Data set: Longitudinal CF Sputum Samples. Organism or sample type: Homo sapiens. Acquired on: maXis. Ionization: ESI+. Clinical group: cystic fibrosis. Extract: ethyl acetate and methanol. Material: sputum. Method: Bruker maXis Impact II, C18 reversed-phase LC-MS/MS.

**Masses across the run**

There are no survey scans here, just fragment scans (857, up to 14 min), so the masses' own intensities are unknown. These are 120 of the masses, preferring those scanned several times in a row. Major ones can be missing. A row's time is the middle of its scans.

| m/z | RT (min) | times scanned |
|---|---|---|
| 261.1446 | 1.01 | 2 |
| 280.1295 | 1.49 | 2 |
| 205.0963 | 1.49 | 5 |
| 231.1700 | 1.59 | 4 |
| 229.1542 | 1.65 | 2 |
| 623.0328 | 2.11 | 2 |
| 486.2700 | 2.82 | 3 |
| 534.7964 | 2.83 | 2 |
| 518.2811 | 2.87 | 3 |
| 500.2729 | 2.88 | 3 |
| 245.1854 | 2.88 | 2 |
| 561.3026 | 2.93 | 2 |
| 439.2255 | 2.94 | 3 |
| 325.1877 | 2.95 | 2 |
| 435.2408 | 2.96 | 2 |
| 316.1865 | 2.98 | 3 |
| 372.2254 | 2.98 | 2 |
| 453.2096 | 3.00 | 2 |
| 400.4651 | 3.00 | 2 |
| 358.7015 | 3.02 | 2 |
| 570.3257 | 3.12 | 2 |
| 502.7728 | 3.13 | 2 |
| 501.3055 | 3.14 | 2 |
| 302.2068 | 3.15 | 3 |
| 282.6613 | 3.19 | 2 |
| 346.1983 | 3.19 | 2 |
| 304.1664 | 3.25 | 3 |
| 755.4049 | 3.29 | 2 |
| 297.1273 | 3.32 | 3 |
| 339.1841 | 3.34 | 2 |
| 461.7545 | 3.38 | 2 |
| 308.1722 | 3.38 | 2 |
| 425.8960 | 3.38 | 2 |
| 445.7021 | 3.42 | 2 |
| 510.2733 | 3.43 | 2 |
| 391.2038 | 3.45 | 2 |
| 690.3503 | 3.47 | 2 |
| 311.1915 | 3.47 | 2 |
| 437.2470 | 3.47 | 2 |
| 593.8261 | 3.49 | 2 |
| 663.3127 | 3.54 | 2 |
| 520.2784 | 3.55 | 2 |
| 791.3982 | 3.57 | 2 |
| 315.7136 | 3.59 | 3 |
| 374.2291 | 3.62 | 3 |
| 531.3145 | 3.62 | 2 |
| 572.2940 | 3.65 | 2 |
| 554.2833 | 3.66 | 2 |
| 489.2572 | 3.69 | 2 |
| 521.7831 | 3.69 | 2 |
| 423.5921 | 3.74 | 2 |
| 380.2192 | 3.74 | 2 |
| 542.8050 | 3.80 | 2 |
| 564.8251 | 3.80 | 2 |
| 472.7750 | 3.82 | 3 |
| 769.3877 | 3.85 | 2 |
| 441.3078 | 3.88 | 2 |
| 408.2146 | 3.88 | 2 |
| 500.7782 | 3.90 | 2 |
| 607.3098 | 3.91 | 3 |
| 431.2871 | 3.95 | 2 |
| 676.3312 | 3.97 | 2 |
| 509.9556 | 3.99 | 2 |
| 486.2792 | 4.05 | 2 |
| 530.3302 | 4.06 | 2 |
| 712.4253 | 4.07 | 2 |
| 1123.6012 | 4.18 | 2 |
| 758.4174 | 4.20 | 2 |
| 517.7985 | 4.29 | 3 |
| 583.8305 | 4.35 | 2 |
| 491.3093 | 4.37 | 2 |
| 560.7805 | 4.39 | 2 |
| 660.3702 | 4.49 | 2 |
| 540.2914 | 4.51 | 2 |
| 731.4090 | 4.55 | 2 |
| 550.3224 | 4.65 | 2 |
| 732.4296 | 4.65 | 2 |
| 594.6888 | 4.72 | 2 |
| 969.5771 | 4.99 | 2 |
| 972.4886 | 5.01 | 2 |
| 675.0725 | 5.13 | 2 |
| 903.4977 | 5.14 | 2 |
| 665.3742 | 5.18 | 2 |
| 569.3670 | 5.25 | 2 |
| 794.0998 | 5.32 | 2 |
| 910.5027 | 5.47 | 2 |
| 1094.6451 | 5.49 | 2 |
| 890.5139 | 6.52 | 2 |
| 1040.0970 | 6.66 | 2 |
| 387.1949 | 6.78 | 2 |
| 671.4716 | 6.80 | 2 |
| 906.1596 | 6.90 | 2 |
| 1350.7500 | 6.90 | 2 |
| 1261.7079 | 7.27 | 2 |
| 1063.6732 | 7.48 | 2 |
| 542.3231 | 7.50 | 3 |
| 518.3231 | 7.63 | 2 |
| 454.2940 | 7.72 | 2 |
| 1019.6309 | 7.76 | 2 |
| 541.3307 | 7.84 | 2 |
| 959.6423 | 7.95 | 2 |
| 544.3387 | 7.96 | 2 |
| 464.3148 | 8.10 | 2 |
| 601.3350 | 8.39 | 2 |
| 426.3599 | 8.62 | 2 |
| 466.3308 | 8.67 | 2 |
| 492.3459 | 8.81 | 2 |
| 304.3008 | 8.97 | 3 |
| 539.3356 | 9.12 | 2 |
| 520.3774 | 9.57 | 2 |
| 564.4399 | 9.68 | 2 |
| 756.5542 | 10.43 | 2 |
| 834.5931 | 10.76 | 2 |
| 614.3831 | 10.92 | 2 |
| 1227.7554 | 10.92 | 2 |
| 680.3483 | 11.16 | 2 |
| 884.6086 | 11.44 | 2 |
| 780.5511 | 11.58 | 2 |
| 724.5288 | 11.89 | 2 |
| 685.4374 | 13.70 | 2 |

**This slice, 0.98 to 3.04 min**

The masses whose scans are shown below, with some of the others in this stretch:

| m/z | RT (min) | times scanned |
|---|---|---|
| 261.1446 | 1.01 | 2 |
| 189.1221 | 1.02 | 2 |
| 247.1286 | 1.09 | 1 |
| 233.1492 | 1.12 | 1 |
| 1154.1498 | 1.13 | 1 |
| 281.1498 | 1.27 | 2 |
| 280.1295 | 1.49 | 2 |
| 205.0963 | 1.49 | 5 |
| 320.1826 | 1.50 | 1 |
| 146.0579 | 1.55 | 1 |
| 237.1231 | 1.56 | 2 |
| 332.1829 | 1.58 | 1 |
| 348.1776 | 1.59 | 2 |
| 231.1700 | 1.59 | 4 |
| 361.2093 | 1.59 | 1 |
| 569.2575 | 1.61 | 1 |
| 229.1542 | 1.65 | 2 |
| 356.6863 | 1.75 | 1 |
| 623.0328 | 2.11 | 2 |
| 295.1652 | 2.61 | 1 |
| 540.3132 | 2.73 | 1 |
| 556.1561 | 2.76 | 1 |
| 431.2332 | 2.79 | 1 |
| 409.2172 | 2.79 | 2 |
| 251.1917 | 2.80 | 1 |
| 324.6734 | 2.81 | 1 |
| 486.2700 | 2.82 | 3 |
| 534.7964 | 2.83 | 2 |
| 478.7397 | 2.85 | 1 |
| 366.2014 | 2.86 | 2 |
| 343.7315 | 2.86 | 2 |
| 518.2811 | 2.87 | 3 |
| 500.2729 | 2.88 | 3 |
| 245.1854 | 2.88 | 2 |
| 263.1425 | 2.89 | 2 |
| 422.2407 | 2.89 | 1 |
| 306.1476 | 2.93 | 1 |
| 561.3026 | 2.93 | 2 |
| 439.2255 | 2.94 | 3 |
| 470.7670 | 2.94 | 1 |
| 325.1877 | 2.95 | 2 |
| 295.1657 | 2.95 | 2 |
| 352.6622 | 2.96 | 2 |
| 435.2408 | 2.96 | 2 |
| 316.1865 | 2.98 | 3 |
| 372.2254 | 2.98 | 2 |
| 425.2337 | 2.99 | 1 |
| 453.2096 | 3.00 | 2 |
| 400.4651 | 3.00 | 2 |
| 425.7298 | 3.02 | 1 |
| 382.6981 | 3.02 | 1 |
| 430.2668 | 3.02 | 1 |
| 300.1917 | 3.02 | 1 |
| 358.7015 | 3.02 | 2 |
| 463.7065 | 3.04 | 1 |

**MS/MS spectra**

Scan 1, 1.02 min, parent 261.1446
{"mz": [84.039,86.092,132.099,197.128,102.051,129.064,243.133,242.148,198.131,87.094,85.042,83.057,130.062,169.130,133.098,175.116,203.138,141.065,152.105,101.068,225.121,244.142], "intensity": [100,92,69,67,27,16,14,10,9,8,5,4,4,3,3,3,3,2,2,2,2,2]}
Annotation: Ion formula probably C11H21N2O5+. This scan alone may not settle the call.

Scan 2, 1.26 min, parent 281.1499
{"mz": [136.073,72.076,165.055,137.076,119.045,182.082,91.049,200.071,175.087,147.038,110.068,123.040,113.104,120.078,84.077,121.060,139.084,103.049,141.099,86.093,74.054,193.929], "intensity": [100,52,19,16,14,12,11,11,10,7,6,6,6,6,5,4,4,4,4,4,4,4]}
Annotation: Fragment formulas: 200.071 C12H10NO2+, 182.082 C9H12NO3+, 175.087 C10H11N2O+, 165.055 C9H9O3+, 119.045 C3H7N2O3+, 91.049 C2H7N2O2+. Likely Val-Tyr, CC(C)C(N)C(=O)NC(Cc1ccc(O)cc1)C(=O)O or a close isomer (C14H20N2O4, [M+H]+). (p = 0.74) Likely class: Carboxylic acids and derivatives.

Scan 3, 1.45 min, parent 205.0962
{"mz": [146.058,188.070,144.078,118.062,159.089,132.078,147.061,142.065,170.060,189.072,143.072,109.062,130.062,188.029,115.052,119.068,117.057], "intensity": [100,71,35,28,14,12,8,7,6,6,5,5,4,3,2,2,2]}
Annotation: Composition C11H13N2O2+; not identified further. Some main peaks are unassigned, so the spectrum may be mixed.

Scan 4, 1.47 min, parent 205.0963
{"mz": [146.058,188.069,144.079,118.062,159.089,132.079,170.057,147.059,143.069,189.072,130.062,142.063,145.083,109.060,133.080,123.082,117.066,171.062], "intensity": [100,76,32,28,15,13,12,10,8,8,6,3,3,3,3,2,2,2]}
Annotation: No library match. No formula scored well. Neutral losses: NH3 to 188.069, CH2O2 to 159.089.

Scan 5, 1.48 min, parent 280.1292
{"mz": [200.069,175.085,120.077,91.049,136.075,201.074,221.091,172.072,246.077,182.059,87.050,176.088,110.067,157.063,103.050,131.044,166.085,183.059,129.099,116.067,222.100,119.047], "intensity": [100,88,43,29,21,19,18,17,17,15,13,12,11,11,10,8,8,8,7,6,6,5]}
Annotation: Fragments: 221.091 C11H13N2O3+, 172.072 C6H10N3O3+, 103.050 C3H7N2O2+. Composition C13H18N3O4+; not identified further.

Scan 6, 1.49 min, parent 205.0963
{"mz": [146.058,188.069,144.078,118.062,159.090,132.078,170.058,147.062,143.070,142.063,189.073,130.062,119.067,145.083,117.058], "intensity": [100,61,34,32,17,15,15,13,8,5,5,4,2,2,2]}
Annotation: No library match. Candidate ion formulas, none certain: C9H14N2NaO2+ 0.15. Neutral losses: NH3 to 188.069, H2O + NH3 to 170.058, CH2O2 to 159.090.

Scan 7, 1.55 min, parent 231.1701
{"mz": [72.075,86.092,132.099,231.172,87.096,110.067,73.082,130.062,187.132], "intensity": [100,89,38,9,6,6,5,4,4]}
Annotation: Ion formula probably C11H23N2O3+. Some main peaks are unassigned, so the spectrum may be mixed.

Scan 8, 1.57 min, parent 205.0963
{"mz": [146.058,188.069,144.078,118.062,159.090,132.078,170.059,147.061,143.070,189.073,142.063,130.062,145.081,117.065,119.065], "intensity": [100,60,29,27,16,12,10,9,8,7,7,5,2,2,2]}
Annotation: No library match. No formula scored well. Neutral losses: NH3 to 188.069, H2O + NH3 to 170.059, CH2O2 to 159.090.

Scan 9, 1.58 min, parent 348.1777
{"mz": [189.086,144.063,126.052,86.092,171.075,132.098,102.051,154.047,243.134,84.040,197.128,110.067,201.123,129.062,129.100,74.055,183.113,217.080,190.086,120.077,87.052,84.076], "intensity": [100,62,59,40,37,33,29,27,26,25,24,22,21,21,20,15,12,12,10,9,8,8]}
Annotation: Ion formula probably C14H26N3O7+. This scan alone may not settle the call.

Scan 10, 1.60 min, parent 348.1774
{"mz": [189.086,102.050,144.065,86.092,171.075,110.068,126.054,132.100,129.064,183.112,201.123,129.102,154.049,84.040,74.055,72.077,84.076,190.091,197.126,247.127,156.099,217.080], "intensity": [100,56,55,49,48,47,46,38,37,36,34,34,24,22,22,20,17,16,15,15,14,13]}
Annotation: Assigned product ions: 183.112 C9H15N2O2+, 154.049 C7H8NO3+, 144.065 C6H10NO3+. Ion formula probably C14H26N3O7+.

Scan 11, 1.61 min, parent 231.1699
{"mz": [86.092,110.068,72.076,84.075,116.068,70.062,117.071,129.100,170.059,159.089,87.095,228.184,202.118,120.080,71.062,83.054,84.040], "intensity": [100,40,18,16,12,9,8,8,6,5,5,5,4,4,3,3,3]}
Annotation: Ion C11H23N2O3+, likely [M+H]+ of C11H22N2O3; structure open. Some main peaks are unassigned, so the spectrum may be mixed.

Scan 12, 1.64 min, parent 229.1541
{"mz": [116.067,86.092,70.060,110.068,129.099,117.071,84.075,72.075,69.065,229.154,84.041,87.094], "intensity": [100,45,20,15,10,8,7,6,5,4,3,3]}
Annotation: Ion formula probably C11H21N2O3+. This scan alone may not settle the call. Some main peaks are unassigned, so the spectrum may be mixed.

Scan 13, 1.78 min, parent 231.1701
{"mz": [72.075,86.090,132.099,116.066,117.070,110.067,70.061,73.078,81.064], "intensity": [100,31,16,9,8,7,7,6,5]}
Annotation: Ion formula probably C11H23N2O3+. This scan alone may not settle the call. Some main peaks are unassigned, so the spectrum may be mixed.

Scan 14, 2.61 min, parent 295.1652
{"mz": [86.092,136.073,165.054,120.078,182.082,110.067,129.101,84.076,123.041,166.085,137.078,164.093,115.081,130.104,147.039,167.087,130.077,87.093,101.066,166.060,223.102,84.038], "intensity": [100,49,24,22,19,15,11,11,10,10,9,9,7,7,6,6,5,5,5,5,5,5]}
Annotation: Ion formula probably C15H23N2O4+. This scan alone may not settle the call. Some main peaks are unassigned, so the spectrum may be mixed.

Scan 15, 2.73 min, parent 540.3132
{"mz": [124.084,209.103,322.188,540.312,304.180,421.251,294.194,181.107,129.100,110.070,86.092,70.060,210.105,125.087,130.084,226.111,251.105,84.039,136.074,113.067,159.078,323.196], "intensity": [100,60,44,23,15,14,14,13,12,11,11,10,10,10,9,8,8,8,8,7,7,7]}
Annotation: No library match. No formula scored well.

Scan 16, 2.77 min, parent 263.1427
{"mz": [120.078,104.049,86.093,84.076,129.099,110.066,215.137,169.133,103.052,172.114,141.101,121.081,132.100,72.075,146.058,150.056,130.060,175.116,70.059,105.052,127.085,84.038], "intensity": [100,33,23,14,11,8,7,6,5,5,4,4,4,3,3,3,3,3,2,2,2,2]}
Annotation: Ion C11H23N2O3S+, likely [M+H]+ of C11H22N2O3S; structure open. This scan alone may not settle the call. (p = 0.90).
Structure candidates for C11H22N2O3S [M+H]+, most likely first: 19% methionylisoleucine, CCC(C)C(NC(=O)C(N)CCSC)C(=O)O | 4% Leu-met, CSCCC(NC(=O)C(N)CC(C)C)C(=O)O | 77% not listed

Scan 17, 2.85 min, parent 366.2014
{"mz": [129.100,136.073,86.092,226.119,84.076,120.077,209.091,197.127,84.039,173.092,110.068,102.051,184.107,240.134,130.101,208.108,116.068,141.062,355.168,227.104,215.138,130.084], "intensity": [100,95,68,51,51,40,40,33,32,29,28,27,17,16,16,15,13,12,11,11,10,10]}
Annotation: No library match. No formula scored well. Small ions: 173.092 C7H13N2O3+.

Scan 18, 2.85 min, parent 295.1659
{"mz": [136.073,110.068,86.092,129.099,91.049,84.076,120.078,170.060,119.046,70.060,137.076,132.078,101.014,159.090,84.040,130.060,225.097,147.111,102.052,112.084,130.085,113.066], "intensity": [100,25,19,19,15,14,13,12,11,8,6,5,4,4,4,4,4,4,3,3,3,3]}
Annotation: Ion C15H23N2O4+, likely [M+H]+ of C15H22N2O4; structure open. (p = 0.88) Likely class: Carboxylic acids and derivatives. This scan alone may not settle the call.

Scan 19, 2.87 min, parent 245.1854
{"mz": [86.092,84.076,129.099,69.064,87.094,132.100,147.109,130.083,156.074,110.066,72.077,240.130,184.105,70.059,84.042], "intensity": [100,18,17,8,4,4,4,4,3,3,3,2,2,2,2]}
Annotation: Ion formula probably C12H25N2O3+. This scan alone may not settle the call. Some main peaks are unassigned, so the spectrum may be mixed.

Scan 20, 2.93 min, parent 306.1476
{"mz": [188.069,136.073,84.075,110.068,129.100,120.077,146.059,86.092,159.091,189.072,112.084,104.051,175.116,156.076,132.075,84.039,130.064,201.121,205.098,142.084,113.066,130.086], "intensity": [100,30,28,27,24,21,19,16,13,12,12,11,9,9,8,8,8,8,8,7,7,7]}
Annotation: Ion formula probably C18H21NNaO2+.

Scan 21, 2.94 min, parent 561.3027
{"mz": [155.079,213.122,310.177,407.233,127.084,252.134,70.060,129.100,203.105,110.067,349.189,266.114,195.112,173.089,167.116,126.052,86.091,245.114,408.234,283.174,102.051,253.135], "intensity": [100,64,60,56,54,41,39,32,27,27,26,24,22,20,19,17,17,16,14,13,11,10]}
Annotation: Ion formula probably C27H41N6O7+. This scan alone may not settle the call. (p = 0.56).
Structure candidates for C27H40N6O7 [M+H]+, most likely first: 26% NCC(=O)N1CCCC1C(=O)N1CCCC1C(=O)N1CCCC1C(=O)N1CCCC1C(=O)N1CCCC1C(=O)O | 3% O=C(NCC(=O)N1CCCC1C(=O)N1CCCC1C(=O)N1CCCC1C(=O)N1CCCC1C(=O)O)C1CCCN1 (in silico) | 71% not listed

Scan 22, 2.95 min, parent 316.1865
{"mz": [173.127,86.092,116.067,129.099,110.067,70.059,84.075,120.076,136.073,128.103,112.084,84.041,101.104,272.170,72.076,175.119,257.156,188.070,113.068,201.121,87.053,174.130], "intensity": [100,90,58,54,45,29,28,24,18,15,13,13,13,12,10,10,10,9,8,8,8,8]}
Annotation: Ion formula probably C14H26N3O5+. This scan alone may not settle the call.

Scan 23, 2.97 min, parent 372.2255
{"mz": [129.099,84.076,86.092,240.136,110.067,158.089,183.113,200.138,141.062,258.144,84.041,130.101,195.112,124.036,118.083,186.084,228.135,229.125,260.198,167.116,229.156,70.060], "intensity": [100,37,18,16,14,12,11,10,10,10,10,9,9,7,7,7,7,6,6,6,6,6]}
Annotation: Ion formula probably C15H34NO9+. This spectrum alone may not be enough to confirm it.

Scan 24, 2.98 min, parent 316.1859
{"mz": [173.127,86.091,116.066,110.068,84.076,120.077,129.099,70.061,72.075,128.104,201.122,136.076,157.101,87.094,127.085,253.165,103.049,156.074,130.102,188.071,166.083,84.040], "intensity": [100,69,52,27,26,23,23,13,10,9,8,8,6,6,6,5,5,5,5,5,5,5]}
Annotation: Ion formula probably C14H26N3O5+. This scan alone may not settle the call.

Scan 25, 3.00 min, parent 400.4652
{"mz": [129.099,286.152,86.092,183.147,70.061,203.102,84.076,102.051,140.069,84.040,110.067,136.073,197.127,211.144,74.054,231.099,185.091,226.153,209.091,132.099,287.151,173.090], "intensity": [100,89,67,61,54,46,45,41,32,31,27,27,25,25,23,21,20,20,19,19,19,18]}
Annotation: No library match. No formula scored well.

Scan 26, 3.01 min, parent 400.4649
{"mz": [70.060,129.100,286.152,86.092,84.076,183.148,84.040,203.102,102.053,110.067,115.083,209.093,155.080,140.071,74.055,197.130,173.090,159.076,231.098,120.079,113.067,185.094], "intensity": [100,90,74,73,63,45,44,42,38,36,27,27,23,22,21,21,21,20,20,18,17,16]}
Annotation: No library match. No formula scored well. Small ions: 159.076 C6H11N2O3+, 140.071 C7H10NO2+.

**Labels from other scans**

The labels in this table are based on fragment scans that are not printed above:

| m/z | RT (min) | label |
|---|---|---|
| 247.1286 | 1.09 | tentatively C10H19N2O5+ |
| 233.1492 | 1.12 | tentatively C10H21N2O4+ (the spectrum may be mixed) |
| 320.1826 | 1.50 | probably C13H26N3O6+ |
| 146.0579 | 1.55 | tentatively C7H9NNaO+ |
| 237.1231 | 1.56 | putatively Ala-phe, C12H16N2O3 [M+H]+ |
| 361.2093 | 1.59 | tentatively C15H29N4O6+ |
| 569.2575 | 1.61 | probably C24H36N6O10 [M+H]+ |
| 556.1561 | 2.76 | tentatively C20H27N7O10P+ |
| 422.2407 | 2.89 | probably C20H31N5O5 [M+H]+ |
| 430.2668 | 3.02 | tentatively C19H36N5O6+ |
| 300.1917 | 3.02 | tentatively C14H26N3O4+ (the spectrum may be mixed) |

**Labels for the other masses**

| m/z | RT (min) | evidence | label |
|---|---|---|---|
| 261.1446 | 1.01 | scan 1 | tentatively C11H21N2O5+ |
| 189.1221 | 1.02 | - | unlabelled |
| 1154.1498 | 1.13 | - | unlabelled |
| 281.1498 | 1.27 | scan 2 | likely Val-Tyr or an isomer, C14H20N2O4 [M+H]+ |
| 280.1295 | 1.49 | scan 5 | probably C13H18N3O4+ |
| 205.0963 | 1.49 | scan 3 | probably C11H13N2O2+ (the spectrum may be mixed) |
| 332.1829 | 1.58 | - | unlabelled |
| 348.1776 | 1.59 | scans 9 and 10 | tentatively C14H26N3O7+ |
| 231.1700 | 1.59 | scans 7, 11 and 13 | probably C11H22N2O3 [M+H]+ (the spectrum may be mixed) |
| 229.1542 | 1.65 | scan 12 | tentatively C11H21N2O3+ (the spectrum may be mixed) |
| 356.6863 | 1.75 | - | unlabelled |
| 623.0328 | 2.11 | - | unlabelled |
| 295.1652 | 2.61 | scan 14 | tentatively C15H23N2O4+ (the spectrum may be mixed) |
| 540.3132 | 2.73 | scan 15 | unlabelled |
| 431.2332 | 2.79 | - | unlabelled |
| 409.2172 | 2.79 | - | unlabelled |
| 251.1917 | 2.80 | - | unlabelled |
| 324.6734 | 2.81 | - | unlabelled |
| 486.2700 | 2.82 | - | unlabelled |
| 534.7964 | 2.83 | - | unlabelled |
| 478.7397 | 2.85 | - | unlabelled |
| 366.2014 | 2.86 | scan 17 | unlabelled |
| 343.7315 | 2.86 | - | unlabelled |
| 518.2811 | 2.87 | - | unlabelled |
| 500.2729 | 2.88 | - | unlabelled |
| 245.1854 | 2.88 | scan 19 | tentatively C12H25N2O3+ (the spectrum may be mixed) |
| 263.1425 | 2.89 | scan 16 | probably C11H22N2O3S [M+H]+ |
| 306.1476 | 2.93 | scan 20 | tentatively C18H21NNaO2+ |
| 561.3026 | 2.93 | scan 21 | tentatively C27H41N6O7+ |
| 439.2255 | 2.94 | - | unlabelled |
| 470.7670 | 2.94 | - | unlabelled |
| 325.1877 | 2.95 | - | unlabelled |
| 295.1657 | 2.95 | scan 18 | probably C15H22N2O4 [M+H]+ |
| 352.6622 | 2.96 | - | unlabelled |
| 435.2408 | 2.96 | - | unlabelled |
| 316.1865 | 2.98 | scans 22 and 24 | tentatively C14H26N3O5+ |
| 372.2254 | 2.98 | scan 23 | tentatively C15H34NO9+ |
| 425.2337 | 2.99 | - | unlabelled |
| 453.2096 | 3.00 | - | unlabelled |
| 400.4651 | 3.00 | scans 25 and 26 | unlabelled |
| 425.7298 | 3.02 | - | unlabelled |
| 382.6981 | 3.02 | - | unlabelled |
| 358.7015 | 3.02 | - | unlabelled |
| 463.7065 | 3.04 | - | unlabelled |